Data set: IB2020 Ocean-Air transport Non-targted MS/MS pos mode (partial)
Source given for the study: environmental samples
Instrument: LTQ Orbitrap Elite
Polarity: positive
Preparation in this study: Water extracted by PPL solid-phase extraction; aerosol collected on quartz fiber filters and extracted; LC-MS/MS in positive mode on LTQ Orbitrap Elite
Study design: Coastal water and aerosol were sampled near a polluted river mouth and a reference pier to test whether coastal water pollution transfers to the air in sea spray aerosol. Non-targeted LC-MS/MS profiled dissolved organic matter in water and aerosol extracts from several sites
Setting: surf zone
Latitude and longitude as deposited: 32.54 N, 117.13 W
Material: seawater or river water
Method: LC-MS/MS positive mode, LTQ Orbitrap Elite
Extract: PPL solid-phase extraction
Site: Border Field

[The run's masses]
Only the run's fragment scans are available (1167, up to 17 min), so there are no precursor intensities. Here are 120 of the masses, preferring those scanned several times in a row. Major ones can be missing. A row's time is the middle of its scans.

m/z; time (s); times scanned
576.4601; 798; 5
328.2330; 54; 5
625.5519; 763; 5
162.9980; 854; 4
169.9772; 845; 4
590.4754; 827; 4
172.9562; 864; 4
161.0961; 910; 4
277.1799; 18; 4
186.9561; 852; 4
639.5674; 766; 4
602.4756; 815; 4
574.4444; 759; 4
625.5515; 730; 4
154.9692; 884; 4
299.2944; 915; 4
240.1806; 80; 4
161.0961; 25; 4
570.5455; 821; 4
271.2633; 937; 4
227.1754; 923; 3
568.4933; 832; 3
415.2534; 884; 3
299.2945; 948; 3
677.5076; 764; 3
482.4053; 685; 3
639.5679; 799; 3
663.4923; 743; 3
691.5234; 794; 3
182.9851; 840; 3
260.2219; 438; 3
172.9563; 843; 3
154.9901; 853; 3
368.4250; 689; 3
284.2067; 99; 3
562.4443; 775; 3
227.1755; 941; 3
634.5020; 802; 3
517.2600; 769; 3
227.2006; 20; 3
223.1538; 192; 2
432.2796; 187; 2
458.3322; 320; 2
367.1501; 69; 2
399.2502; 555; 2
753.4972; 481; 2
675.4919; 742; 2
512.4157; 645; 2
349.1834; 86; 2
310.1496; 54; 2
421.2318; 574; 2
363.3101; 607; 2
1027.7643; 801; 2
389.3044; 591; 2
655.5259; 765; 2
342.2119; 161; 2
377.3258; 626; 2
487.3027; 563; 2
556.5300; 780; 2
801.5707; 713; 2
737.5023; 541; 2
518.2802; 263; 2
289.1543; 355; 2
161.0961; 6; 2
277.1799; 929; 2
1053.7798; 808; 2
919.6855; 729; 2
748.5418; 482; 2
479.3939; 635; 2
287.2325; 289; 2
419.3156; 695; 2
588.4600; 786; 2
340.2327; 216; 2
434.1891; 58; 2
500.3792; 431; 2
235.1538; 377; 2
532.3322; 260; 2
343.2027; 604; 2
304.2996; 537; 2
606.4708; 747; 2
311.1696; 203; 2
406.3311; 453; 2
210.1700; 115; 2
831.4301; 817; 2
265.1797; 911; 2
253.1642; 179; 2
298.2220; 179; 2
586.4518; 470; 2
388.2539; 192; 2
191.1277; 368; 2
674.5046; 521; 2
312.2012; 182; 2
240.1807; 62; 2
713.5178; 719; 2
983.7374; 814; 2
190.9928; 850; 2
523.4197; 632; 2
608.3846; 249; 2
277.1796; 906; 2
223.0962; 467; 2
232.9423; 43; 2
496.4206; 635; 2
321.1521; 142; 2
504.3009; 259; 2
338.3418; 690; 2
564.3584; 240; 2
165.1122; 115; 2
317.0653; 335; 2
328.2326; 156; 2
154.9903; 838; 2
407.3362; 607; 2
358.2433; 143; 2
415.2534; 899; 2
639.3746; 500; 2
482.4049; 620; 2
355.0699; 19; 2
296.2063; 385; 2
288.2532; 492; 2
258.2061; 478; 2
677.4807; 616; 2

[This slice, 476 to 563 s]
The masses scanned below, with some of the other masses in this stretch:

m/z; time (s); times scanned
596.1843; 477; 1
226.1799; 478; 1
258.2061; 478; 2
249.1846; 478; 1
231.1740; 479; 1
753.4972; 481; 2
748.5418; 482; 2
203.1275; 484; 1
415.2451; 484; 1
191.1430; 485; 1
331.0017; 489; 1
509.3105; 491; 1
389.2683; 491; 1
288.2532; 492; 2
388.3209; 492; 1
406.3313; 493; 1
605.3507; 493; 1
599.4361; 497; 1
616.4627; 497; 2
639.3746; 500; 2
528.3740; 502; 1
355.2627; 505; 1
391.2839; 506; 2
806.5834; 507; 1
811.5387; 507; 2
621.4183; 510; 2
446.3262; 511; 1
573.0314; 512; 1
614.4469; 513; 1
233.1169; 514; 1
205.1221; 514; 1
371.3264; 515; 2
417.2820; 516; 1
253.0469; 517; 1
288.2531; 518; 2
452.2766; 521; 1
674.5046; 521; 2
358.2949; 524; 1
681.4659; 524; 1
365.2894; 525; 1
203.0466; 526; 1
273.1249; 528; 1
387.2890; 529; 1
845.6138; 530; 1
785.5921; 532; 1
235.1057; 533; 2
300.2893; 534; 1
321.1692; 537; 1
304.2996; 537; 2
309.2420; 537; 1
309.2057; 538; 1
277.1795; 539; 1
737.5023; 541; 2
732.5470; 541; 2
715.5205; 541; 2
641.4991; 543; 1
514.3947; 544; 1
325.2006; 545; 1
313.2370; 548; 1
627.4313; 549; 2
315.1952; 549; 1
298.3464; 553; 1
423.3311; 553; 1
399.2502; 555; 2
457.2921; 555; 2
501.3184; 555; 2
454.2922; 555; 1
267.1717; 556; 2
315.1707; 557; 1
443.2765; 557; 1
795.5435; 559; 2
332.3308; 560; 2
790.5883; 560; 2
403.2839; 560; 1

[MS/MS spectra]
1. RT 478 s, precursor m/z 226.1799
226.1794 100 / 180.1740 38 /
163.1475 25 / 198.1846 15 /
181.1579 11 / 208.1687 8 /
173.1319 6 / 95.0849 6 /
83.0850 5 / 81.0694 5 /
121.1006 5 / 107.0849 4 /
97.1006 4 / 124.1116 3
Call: The ion is C13H24NO2+.
Peak formulas, by exact mass:
  81.0694: C6H9+ loss of C7H15NO2
  83.0850: C6H11+ loss of C7H13NO2
  95.0849: C7H11+ loss of C6H13NO2
  97.1006: C7H13+ loss of C6H11NO2
  107.0849: C8H11+ loss of C5H13NO2
  121.1006: C9H13+ loss of C4H11NO2
  124.1116: C8H14N+ loss of C5H10O2
  163.1475: C12H19+ loss of CH5NO2
  173.1319: C13H17+ loss of 2 H2O + NH3
  180.1740: C12H22N+ loss of CH2O2
  181.1579: C12H21O+ loss of CH3NO
  198.1846: C12H24NO+ loss of CO
  208.1687: C13H22NO+ loss of H2O
  226.1794: C13H24NO2+ precursor

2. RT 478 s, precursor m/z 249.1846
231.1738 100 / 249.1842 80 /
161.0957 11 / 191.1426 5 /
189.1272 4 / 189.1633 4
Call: Likely formula C16H24O2 ([M+H]+, ion C16H25O2+).
Peak formulas, by exact mass:
  161.0957: C11H13O+ loss of C5H12O
  189.1272: C13H17O+ loss of C3H8O
  189.1633: C14H21+ loss of C2H4O2
  191.1426: C13H19O+ loss of C3H6O
  231.1738: C16H23O+ loss of H2O
  249.1842: C16H25O2+ precursor
Structure candidates for C16H24O2 [M+H]+, most likely first:
  CC1=C2CC3CC(CO)C(C)C2(CC1=O)C3(C)C, p=0.13
  CCCC1CCC2=C(CCC3(C)C2=CCC3O)O1, p=0.08
  CC1(C)CCCC2(C)C1=CC(=O)C1(C)OCCC21, p=0.04
  none of these, p=0.75

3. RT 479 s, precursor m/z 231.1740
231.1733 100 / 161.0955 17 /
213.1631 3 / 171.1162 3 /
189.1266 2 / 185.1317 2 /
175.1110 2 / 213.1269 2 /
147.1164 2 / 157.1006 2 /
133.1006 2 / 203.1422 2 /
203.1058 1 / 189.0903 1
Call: Elutes with scan 2, and together they fit one molecule, C16H24O2, as [M+H]+ there and [M+H-H2O]+ here. That would make the ion C16H23O+.
Peak formulas, by exact mass:
  133.1006: C10H13+ loss of C6H10O
  147.1164: C11H15+ loss of C5H8O
  157.1006: C12H13+ loss of C4H10O
  161.0955: C11H13O+ loss of C5H10
  171.1162: C13H15+ loss of C3H8O
  175.1110: C12H15O+ loss of C4H8
  185.1317: C14H17+ loss of C2H6O
  189.1266: C13H17O+ loss of C3H6
  203.1422: C14H19O+ loss of C2H4
  213.1631: C16H21+ loss of H2O
  231.1733: C16H23O+ precursor

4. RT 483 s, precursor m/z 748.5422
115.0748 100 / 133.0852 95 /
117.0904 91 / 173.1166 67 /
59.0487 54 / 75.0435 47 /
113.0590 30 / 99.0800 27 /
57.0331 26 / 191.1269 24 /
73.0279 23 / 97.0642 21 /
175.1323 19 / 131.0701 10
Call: Likely formula C36H74O14 ([M+NH4]+, ion C36H78NO14+).
Peak formulas, by exact mass:
  57.0331: C3H5O+
  59.0487: C3H7O+
  73.0279: C3H5O2+
  75.0435: C3H7O2+
  97.0642: C6H9O+
  99.0800: C6H11O+
  113.0590: C6H9O2+
  115.0748: C6H11O2+
  117.0904: C6H13O2+
  131.0701: C6H11O3+
  133.0852: C6H13O3+
  173.1166: C9H17O3+
  175.1323: C9H19O3+
  191.1269: C9H19O4+

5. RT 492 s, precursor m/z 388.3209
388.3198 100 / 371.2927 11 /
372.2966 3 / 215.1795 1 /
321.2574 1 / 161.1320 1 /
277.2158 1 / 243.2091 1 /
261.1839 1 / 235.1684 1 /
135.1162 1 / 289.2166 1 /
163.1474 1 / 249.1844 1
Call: The ion is C25H42NO2+.
Peak formulas, by exact mass:
  135.1162: C10H15+
  161.1320: C12H17+
  163.1474: C12H19+
  215.1795: C16H23+ loss of C9H19NO2
  235.1684: C15H23O2+ loss of C10H19N
  243.2091: C18H27+ loss of C7H15NO2
  249.1844: C16H25O2+ loss of C9H17N
  261.1839: C17H25O2+ loss of C8H17N
  277.2158: C18H29O2+ loss of C7H13N
  321.2574: C24H33+
  371.2927: C25H39O2+ loss of NH3
  388.3198: C25H42NO2+ precursor

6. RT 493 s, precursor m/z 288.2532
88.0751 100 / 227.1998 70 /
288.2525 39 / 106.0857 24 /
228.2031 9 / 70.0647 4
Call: Lauryl diethanolamide, CCCCCCCCCCCC(=O)N(CCO)CCO or a close isomer (C16H33NO3, [M+H]+). Likely class: Fatty Acyls.
Peak formulas, by exact mass:
  70.0647: C4H8N+
  88.0751: C4H10NO+
  106.0857: C4H12NO2+ loss of C12H22O
  227.1998: C14H27O2+ loss of C2H7NO
  288.2525: C16H34NO3+ precursor
Structure candidates for C16H33NO3 [M+H]+, most likely first:
  Lauryl diethanolamide, CCCCCCCCCCCC(=O)N(CCO)CCO, p=0.15
  none of these, p=0.85

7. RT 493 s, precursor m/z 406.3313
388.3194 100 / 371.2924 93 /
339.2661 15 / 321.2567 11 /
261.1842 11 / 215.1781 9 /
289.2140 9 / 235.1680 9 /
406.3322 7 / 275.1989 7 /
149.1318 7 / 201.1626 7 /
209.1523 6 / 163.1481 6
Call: Likely formula C25H43NO3 ([M+H]+, ion C25H44NO3+).
Peak formulas, by exact mass:
  149.1318: C11H17+
  163.1481: C12H19+
  201.1626: C15H21+
  209.1523: C13H21O2+ loss of C12H23NO
  215.1781: C16H23+ loss of C9H21NO3
  235.1680: C15H23O2+ loss of C10H21NO
  261.1842: C17H25O2+ loss of C8H19NO
  275.1989: C18H27O2+ loss of C7H17NO
  289.2140: C19H29O2+ loss of C6H15NO
  321.2567: C24H33+
  339.2661: C24H35O+
  371.2924: C25H39O2+ loss of H2O + NH3
  388.3194: C25H42NO2+ loss of H2O
  406.3322: C25H44NO3+ precursor
Structure candidates for C25H43NO3 [M+H]+, most likely first:
  COC(=O)CCC(C)C1CCC2C3CCC4CC(N)CCC4(C)C3CC(O)C12C (in silico), p=0.11
  COC(=O)CCC(C)C1CCC2C3C(O)CC4CC(N)CCC4(C)C3CCC12C, p=0.04
  COC(=O)CCC(C)C1CCC2C3CCC4CC(O)CCC4(C)C3CC(N)C12C, p=0.03
  none of these, p=0.82

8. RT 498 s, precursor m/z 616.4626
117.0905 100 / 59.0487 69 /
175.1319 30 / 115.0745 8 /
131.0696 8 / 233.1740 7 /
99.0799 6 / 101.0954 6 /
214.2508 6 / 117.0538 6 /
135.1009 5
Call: Likely PPG (10), CC(O)COC(C)COC(C)COC(C)COC(C)COC(C)COC(C)COC(C)COC(C)COC(C)CO (C30H62O11, [M+NH4]+). Likely class: Organooxygen compounds.
Peak formulas, by exact mass:
  59.0487: C3H7O+
  99.0799: C6H11O+
  101.0954: C6H13O+
  115.0745: C6H11O2+
  117.0538: C5H9O3+
  117.0905: C6H13O2+
  131.0696: C6H11O3+
  135.1009: C6H15O3+
  175.1319: C9H19O3+
  233.1740: C12H25O4+
Structure candidates for C30H62O11 [M+NH4]+, most likely first:
  PPG (10), CC(O)COC(C)COC(C)COC(C)COC(C)COC(C)COC(C)COC(C)COC(C)COC(C)CO, p=0.80
  CC(O)COC(C)COC(C)COC(C)COC(C)COCC(C)OCC(C)OCC(C)OCC(C)OCC(C)O, p=0.06
  none of these, p=0.14

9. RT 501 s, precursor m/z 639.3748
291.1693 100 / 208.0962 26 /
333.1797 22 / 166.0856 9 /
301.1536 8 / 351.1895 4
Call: Candidate ion formulas, none certain: C35H51N4O7+ 0.22. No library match.

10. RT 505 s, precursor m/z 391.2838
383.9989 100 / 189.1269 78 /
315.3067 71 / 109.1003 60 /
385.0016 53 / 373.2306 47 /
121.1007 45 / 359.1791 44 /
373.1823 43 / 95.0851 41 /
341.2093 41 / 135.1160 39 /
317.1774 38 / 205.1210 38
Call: Tentative composition C24H39O4+.

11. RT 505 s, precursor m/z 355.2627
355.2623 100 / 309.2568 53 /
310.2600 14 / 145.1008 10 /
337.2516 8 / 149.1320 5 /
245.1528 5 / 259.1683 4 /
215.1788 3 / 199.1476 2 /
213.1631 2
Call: The ion is C24H35O2+. Likely class: Steroids and steroid derivatives.
Peak formulas, by exact mass:
  145.1008: C11H13+
  149.1320: C11H17+
  199.1476: C15H19+ loss of C9H16O2
  213.1631: C16H21+ loss of C8H14O2
  215.1788: C16H23+ loss of C8H12O2
  245.1528: C16H21O2+ loss of C8H14
  259.1683: C17H23O2+ loss of C7H12
  309.2568: C23H33+ loss of CH2O2
  337.2516: C24H33O+ loss of H2O
  355.2623: C24H35O2+ precursor

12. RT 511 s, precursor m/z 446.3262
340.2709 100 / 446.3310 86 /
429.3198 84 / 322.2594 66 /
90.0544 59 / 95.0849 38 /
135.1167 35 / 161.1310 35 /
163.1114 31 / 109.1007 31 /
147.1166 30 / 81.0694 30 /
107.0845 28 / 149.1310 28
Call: By mass alone: 163.1114 C11H15O+, 147.1166 C11H15+, 135.1167 C10H15+, 109.1007 C8H13+, 107.0845 C8H11+, 95.0849 C7H11+, 90.0544 C3H8NO2+, 81.0694 C6H9+. Formula: undetermined. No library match.

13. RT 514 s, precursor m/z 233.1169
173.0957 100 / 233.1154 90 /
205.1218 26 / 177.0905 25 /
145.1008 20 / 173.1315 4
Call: The ion is C14H17O3+.
Peak formulas, by exact mass:
  145.1008: C11H13+ loss of C3H4O3
  173.0957: C12H13O+ loss of C2H4O2
  177.0905: C11H13O2+ loss of C3H4O
  205.1218: C13H17O2+ loss of CO
  233.1154: C14H17O3+ precursor

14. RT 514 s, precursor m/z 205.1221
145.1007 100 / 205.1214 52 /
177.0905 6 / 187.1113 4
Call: The ion is C13H17O2+.
Peak formulas, by exact mass:
  145.1007: C11H13+ loss of C2H4O2
  177.0905: C11H13O2+ loss of C2H4
  187.1113: C13H15O+ loss of H2O
  205.1214: C13H17O2+ precursor

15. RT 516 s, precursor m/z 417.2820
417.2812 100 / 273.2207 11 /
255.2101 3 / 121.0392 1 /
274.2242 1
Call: Likely formula C20H42O7 ([M+Na]+, ion C20H42NaO7+). Likely class: Organooxygen compounds. Another ion of the same compound would help confirm this.
Peak formulas, by exact mass:
  273.2207: C19H29O+
  417.2812: C20H42NaO7+ precursor

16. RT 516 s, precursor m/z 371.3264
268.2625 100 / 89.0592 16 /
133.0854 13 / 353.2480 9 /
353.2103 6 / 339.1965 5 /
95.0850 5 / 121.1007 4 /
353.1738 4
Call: The ion is C21H43N2O3+.
Peak formulas, by exact mass:
  95.0850: C7H11+
  121.1007: C9H13+
  268.2625: C17H34NO+ loss of C4H9NO2

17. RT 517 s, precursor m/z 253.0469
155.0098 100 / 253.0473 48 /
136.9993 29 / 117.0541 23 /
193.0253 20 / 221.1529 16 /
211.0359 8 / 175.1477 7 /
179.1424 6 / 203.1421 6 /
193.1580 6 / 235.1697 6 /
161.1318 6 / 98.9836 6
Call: Neutral losses: C2H4O2 to 193.0253. By mass alone: 117.0541 C5H9O3+. Candidate ion formulas, none certain: C8H14O7P+ 0.35. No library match.

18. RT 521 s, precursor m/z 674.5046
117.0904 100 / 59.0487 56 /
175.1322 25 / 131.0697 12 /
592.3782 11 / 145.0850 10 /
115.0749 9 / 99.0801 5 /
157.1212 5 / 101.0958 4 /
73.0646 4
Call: Likely PPG (11), CC(O)COC(C)COC(C)COC(C)COC(C)COC(C)COC(C)COC(C)COC(C)COC(C)COC(C)CO (C33H68O12, [M+NH4]+). Likely class: Organooxygen compounds.
Peak formulas, by exact mass:
  59.0487: C3H7O+
  73.0646: C4H9O+
  99.0801: C6H11O+
  101.0958: C6H13O+
  115.0749: C6H11O2+
  117.0904: C6H13O2+
  131.0697: C6H11O3+
  145.0850: C7H13O3+
  157.1212: C9H17O2+
  175.1322: C9H19O3+
Structure candidates for C33H68O12 [M+NH4]+, most likely first:
  PPG (11), CC(O)COC(C)COC(C)COC(C)COC(C)COC(C)COC(C)COC(C)COC(C)COC(C)COC(C)CO, p=0.90
  none of these, p=0.10

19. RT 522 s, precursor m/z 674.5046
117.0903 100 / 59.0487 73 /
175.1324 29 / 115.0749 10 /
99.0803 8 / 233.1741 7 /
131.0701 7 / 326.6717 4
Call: C33H68O12, seen as [M+NH4]+; assigned to PPG (11), CC(O)COC(C)COC(C)COC(C)COC(C)COC(C)COC(C)COC(C)COC(C)COC(C)COC(C)CO. Likely class: Organooxygen compounds.
Peak formulas, by exact mass:
  59.0487: C3H7O+
  99.0803: C6H11O+
  115.0749: C6H11O2+
  117.0903: C6H13O2+
  131.0701: C6H11O3+
  175.1324: C9H19O3+
  233.1741: C12H25O4+
Structure candidates for C33H68O12 [M+NH4]+, most likely first:
  PPG (11), CC(O)COC(C)COC(C)COC(C)COC(C)COC(C)COC(C)COC(C)COC(C)COC(C)COC(C)CO, p=0.90
  none of these, p=0.10

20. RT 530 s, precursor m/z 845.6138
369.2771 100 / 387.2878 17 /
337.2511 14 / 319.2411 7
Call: The ion is C50H85O10+. Likely class: Steroids and steroid derivatives.
Peak formulas, by exact mass:
  319.2411: C24H31+
  337.2511: C24H33O+
  369.2771: C25H37O2+
  387.2878: C25H39O3+

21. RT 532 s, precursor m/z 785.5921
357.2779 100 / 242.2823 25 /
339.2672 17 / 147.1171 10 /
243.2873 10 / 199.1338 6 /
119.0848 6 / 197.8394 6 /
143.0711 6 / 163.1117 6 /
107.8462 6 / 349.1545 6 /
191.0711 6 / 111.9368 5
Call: The ion is C48H81O8+.
Peak formulas, by exact mass:
  119.0848: C9H11+
  147.1171: C11H15+
  163.1117: C11H15O+
  339.2672: C24H35O+
  357.2779: C24H37O2+

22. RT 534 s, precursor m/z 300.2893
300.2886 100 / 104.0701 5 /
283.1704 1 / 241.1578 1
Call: The ion is C18H38NO2+.
Peak formulas, by exact mass:
  104.0701: C4H10NO2+ loss of C14H28
  300.2886: C18H38NO2+ precursor

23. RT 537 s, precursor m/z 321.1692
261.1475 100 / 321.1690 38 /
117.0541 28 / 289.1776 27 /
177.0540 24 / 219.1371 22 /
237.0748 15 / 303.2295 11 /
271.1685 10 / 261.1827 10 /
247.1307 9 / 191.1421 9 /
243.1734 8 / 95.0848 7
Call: The ion is C18H25O5+.
Peak formulas, by exact mass:
  95.0848: C7H11+
  117.0541: C5H9O3+
  177.0540: C10H9O3+ loss of C8H16O2
  191.1421: C13H19O+ loss of C5H6O4
  219.1371: C14H19O2+ loss of C4H6O3
  237.0748: C12H13O5+ loss of C6H12
  243.1734: C17H23O+ loss of CH2O4
  261.1475: C16H21O3+ loss of C2H4O2
  321.1690: C18H25O5+ precursor

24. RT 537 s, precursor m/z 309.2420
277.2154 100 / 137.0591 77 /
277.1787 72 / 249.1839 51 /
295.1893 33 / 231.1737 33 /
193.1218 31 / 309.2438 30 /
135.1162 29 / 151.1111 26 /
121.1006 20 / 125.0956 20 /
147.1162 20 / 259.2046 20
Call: The ion is C19H33O3+.
Peak formulas, by exact mass:
  121.1006: C9H13+ loss of C10H20O3
  125.0956: C8H13O+ loss of C11H20O2
  135.1162: C10H15+ loss of C9H18O3
  137.0591: C8H9O2+ loss of C11H24O
  147.1162: C11H15+ loss of C8H18O3
  151.1111: C10H15O+ loss of C9H18O2
  193.1218: C12H17O2+ loss of C7H16O
  231.1737: C16H23O+
  249.1839: C16H25O2+ loss of C3H8O
  259.2046: C18H27O+
  277.2154: C18H29O2+ loss of CH4O
  309.2438: C19H33O3+ precursor

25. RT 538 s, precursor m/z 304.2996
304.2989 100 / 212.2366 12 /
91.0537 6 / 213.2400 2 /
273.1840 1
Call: Benzododecinium, CCCCCCCCCCCC[N+](C)(C)Cc1ccccc1 or a close isomer (C21H38N, [M]+).
Peak formulas, by exact mass:
  91.0537: C7H7+
  212.2366: C14H30N+ loss of C7H8
  304.2989: C21H38N+ precursor

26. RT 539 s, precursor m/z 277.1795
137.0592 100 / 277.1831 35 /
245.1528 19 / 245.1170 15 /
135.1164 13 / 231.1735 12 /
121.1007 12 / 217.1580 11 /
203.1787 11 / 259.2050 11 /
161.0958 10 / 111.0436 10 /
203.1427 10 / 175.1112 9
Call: The ion is C17H25O3+.
Peak formulas, by exact mass:
  111.0436: C6H7O2+ loss of C11H18O
  121.1007: C9H13+ loss of C8H12O3
  135.1164: C10H15+ loss of C7H10O3
  137.0592: C8H9O2+ loss of C9H16O
  161.0958: C11H13O+ loss of C6H12O2
  175.1112: C12H15O+ loss of C5H10O2
  203.1427: C14H19O+ loss of C3H6O2
  203.1787: C15H23+ loss of C2H2O3
  217.1580: C15H21O+ loss of C2H4O2
  231.1735: C16H23O+ loss of CH2O2
  245.1528: C16H21O2+ loss of CH4O

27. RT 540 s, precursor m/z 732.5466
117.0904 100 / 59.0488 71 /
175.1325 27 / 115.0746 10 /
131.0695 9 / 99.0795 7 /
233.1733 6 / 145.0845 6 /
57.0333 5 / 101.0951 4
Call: C36H74O13, seen as [M+NH4]+; assigned to PPG (12), CC(O)COC(C)COC(C)COC(C)COC(C)COC(C)COC(C)COC(C)COC(C)COC(C)COC(C)COC(C)CO. Likely class: Organooxygen compounds.
Peak formulas, by exact mass:
  57.0333: C3H5O+
  59.0488: C3H7O+
  99.0795: C6H11O+
  101.0951: C6H13O+
  115.0746: C6H11O2+
  117.0904: C6H13O2+
  131.0695: C6H11O3+
  145.0845: C7H13O3+
  175.1325: C9H19O3+
  233.1733: C12H25O4+
Structure candidates for C36H74O13 [M+NH4]+, most likely first:
  PPG (12), CC(O)COC(C)COC(C)COC(C)COC(C)COC(C)COC(C)COC(C)COC(C)COC(C)COC(C)COC(C)CO, p=0.93
  none of these, p=0.07

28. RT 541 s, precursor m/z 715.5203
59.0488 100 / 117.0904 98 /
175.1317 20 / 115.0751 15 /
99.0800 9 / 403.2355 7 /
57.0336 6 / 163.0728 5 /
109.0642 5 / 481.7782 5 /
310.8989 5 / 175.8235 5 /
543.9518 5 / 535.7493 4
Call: Comes out with scan 27, and the two masses fit one molecule, C36H74O13, as [M+NH4]+ there and [M+H]+ here. C36H74O13, seen as [M+H]+; assigned to PPG (12), CC(O)COC(C)COC(C)COC(C)COC(C)COC(C)COC(C)COC(C)COC(C)COC(C)COC(C)COC(C)CO. Likely class: Organooxygen compounds.
Peak formulas, by exact mass:
  57.0336: C3H5O+
  59.0488: C3H7O+
  99.0800: C6H11O+
  109.0642: C7H9O+
  115.0751: C6H11O2+
  117.0904: C6H13O2+
  175.1317: C9H19O3+
Structure candidates for C36H74O13 [M+H]+, most likely first:
  PPG (12), CC(O)COC(C)COC(C)COC(C)COC(C)COC(C)COC(C)COC(C)COC(C)COC(C)COC(C)COC(C)CO, p=0.94
  none of these, p=0.06

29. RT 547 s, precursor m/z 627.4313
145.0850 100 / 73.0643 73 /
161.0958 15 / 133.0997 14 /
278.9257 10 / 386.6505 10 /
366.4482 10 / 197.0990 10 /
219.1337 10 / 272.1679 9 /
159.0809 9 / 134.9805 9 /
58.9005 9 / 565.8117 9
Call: Tentative composition C31H63O12+. Another ion of the same compound would help confirm this.
Peak formulas, by exact mass:
  73.0643: C4H9O+
  133.0997: C10H13+
  145.0850: C7H13O3+
  161.0958: C11H13O+

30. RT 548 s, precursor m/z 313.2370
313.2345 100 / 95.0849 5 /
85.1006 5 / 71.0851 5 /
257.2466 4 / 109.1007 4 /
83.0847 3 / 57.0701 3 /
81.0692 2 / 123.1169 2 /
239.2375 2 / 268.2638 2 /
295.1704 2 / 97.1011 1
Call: The ion is C18H33O4+.
Peak formulas, by exact mass:
  57.0701: C4H9+
  71.0851: C5H11+
  81.0692: C6H9+
  83.0847: C6H11+
  85.1006: C6H13+
  95.0849: C7H11+
  97.1011: C7H13+
  109.1007: C8H13+
  123.1169: C9H15+ loss of C9H18O4
  257.2466: C16H33O2+ loss of C2O2
  313.2345: C18H33O4+ precursor

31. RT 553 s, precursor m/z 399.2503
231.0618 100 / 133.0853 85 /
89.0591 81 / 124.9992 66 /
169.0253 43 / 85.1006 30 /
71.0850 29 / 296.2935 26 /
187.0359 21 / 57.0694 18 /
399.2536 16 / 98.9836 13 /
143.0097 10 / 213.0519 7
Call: [M+H]+ of C18H39O7P; a weak lead is 2-[2-(2-dodecoxyethoxy)ethoxy]ethyl dihydrogen phosphate, CCCCCCCCCCCCOCCOCCOCCOP(=O)(O)O or something close to it. Likely class: Organic phosphoric acids and derivatives.
Peak formulas, by exact mass:
  57.0694: C4H9+
  71.0850: C5H11+
  85.1006: C6H13+
  89.0591: C4H9O2+
  98.9836: H4O4P+
  124.9992: C2H6O4P+
  133.0853: C6H13O3+
  143.0097: C2H8O5P+
  169.0253: C4H10O5P+
  187.0359: C4H12O6P+
  213.0519: C6H14O6P+ loss of C12H26O
  231.0618: C6H16O7P+ loss of C12H24
  399.2536: C18H40O7P+ precursor
Structure candidates for C18H39O7P [M+H]+, most likely first:
  2-[2-(2-dodecoxyethoxy)ethoxy]ethyl dihydrogen phosphate, CCCCCCCCCCCCOCCOCCOCCOP(=O)(O)O, p=0.39
  none of these, p=0.61

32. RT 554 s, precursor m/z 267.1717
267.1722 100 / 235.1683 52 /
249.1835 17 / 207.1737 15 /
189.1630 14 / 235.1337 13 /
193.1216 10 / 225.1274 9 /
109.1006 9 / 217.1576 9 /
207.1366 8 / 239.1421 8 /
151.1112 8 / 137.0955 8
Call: The ion is C12H28O4P+. A better scan would help confirm this.

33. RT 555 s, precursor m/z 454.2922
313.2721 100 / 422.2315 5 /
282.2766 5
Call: The ion is C21H45NO7P+. Likely class: Glycerophospholipids.
Peak formulas, by exact mass:
  313.2721: C19H37O3+ loss of C2H8NO4P

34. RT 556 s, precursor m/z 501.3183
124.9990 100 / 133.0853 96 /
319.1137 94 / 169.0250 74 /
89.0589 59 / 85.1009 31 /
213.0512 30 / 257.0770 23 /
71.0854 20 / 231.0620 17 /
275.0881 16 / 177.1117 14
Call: [M+H]+ of C23H49O9P; a weak lead is CCCCCCCCCCCCCOCCOCCOCCOCCOCCOP(=O)(O)O or something close to it. Likely class: Organic phosphoric acids and derivatives.
Peak formulas, by exact mass:
  71.0854: C5H11+
  85.1009: C6H13+
  89.0589: C4H9O2+
  124.9990: C2H6O4P+
  133.0853: C6H13O3+
  169.0250: C4H10O5P+
  177.1117: C8H17O4+
  213.0512: C6H14O6P+
  231.0620: C6H16O7P+
  257.0770: C8H18O7P+
  275.0881: C8H20O8P+
  319.1137: C10H24O9P+ loss of C13H26
Structure candidates for C23H49O9P [M+H]+, most likely first:
  CCCCCCCCCCCCCOCCOCCOCCOCCOCCOP(=O)(O)O, p=0.21
  none of these, p=0.79

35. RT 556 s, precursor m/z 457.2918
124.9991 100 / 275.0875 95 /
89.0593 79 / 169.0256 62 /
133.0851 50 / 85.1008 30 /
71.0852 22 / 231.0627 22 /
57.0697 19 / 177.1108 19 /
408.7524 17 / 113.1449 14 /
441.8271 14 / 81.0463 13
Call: [M+H]+ of C21H45O8P; a weak lead is CCCCCCCCCCCCCOCCOCCOCCOCCOP(=O)(O)O or something close to it. Likely class: Organic phosphoric acids and derivatives.
Peak formulas, by exact mass:
  57.0697: C4H9+
  71.0852: C5H11+
  85.1008: C6H13+
  89.0593: C4H9O2+
  124.9991: C2H6O4P+
  133.0851: C6H13O3+
  169.0256: C4H10O5P+
  177.1108: C8H17O4+
  231.0627: C6H16O7P+
  275.0875: C8H20O8P+ loss of C13H26
Structure candidates for C21H45O8P [M+H]+, most likely first:
  CCCCCCCCCCCCCOCCOCCOCCOCCOP(=O)(O)O, p=0.32
  CC(C)CCCCCCCCCCOCCOCCOCCOCCOP(=O)(O)O (in silico), p=0.03
  none of these, p=0.65

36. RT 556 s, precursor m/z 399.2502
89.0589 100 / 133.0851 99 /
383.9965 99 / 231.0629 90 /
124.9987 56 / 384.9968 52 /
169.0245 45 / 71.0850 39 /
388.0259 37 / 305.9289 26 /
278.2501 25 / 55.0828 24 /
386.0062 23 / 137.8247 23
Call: Tentative composition C18H40O7P+.

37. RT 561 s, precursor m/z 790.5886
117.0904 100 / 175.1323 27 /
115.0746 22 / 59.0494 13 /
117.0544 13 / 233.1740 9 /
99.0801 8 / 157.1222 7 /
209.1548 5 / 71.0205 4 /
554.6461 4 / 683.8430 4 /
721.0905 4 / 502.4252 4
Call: Tentatively CC(O)COC(C)COC(C)COC(C)COC(C)COC(C)COC(C)COC(C)COC(C)COC(C)COC(C)COC(C)COC(C)CO (C39H80O14, [M+NH4]+). Likely class: Organooxygen compounds.
Peak formulas, by exact mass:
  59.0494: C3H7O+
  99.0801: C6H11O+
  115.0746: C6H11O2+
  117.0544: C5H9O3+
  117.0904: C6H13O2+
  157.1222: C9H17O2+
  175.1323: C9H19O3+
  233.1740: C12H25O4+
Structure candidates for C39H80O14 [M+NH4]+, most likely first:
  CC(O)COC(C)COC(C)COC(C)COC(C)COC(C)COC(C)COC(C)COC(C)COC(C)COC(C)COC(C)COC(C)CO, p=0.69
  none of these, p=0.31

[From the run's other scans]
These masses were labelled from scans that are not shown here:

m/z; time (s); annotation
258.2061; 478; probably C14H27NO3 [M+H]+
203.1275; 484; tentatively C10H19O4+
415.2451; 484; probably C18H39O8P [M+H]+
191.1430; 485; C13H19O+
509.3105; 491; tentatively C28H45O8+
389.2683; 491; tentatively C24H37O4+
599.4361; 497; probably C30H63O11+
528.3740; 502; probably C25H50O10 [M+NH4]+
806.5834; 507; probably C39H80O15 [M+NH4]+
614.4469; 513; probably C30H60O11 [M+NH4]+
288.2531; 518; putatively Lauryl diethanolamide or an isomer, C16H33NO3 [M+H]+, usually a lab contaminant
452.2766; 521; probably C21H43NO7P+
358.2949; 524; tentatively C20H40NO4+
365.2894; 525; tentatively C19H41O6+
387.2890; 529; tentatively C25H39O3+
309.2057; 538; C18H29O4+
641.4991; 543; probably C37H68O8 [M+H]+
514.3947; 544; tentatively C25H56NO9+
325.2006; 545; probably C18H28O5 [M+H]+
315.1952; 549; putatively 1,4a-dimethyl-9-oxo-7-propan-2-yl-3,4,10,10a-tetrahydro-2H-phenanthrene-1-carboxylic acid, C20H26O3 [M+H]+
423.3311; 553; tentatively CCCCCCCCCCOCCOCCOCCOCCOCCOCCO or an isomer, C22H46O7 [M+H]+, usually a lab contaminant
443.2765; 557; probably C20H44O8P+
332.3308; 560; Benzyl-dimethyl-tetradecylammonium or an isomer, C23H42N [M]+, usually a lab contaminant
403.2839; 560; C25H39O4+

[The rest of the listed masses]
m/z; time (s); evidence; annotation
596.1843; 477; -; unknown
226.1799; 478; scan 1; C13H24NO2+
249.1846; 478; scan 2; probably C16H24O2 [M+H]+
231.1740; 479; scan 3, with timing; probably [M+H-H2O]+ of the molecule that gives 249.1846 (C16H24O2)
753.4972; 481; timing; probably [M+Na]+ of the molecule that gives 748.5418 (C36H74O14)
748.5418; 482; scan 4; probably C36H74O14 [M+NH4]+
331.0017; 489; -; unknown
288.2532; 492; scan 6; Lauryl diethanolamide or an isomer, C16H33NO3 [M+H]+, usually a lab contaminant
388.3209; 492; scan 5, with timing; probably [M+H-H2O]+ of the molecule that gives 406.3313 (C25H43NO3)
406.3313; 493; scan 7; probably C25H43NO3 [M+H]+
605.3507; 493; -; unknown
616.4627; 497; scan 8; likely PPG (10), C30H62O11 [M+NH4]+, usually a lab contaminant
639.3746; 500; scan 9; unknown
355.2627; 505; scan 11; C24H35O2+
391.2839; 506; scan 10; tentatively C24H39O4+
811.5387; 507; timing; probably [M+Na]+ of the molecule that gives 806.5834 (C39H80O15)
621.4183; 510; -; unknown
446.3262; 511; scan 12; unknown
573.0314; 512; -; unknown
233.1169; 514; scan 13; C14H17O3+
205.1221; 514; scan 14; C13H17O2+
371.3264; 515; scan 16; C21H43N2O3+
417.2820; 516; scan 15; probably C20H42O7 [M+Na]+
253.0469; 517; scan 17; unknown
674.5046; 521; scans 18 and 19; likely PPG (11), C33H68O12 [M+NH4]+, usually a lab contaminant
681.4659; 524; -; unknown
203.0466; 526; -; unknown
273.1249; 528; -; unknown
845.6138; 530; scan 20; C50H85O10+
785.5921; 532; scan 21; C48H81O8+
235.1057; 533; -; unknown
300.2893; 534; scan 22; C18H38NO2+
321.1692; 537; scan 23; C18H25O5+
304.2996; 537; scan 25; Benzododecinium or an isomer, C21H38N [M]+, usually a lab contaminant
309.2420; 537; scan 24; C19H33O3+
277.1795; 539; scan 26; C17H25O3+
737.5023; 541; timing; probably [M+Na]+ of the molecule that gives 715.5205 (PPG (12)), usually a lab contaminant
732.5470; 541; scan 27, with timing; probably [M+NH4]+ of the molecule that gives 715.5205 (PPG (12)), usually a lab contaminant
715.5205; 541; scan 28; PPG (12), C36H74O13 [M+H]+, usually a lab contaminant
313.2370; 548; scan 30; C18H33O4+
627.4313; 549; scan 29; tentatively C31H63O12+
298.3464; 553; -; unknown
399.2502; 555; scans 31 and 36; tentatively 2-[2-(2-dodecoxyethoxy)ethoxy]ethyl dihydrogen phosphate or an isomer, C18H39O7P [M+H]+, usually a lab contaminant
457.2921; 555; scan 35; tentatively CCCCCCCCCCCCCOCCOCCOCCOCCOP(=O)(O)O or an isomer, C21H45O8P [M+H]+, usually a lab contaminant
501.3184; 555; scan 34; tentatively CCCCCCCCCCCCCOCCOCCOCCOCCOCCOP(=O)(O)O or an isomer, C23H49O9P [M+H]+, usually a lab contaminant
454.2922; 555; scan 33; C21H45NO7P+
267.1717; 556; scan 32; probably C12H28O4P+
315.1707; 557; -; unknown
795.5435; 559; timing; probably [M+Na]+ of the molecule that gives 790.5883 (C39H80O14), usually a lab contaminant
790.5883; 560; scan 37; tentatively CC(O)COC(C)COC(C)COC(C)COC(C)COC(C)COC(C)COC(C)COC(C)COC(C)COC(C)COC(C)COC(C)CO, C39H80O14 [M+NH4]+, usually a lab contaminant

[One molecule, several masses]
- At 478 s, 2 masses probably come from one molecule, C16H24O2: 249.1846 [M+H]+ and 231.1740 [M+H-H2O]+.
- At 482 s, 2 masses probably come from one molecule, C36H74O14: 748.5418 [M+NH4]+ and 753.4972 [M+Na]+.
- At 493 s, 2 masses probably come from one molecule, C25H43NO3: 406.3313 [M+H]+ and 388.3209 [M+H-H2O]+.
- At 507 s, 2 masses probably come from one molecule, C39H80O15: 806.5834 [M+NH4]+ and 811.5387 [M+Na]+.
- At 541 s, 3 masses probably come from one molecule, PPG (12) (C36H74O13), usually a lab contaminant: 715.5205 [M+H]+, 737.5023 [M+Na]+ and 732.5470 [M+NH4]+.
- At 560 s, 2 masses probably come from one molecule, tentatively CC(O)COC(C)COC(C)COC(C)COC(C)COC(C)COC(C)COC(C)COC(C)COC(C)COC(C)COC(C)COC(C)CO (C39H80O14), usually a lab contaminant: 790.5883 [M+NH4]+ and 795.5435 [M+Na]+.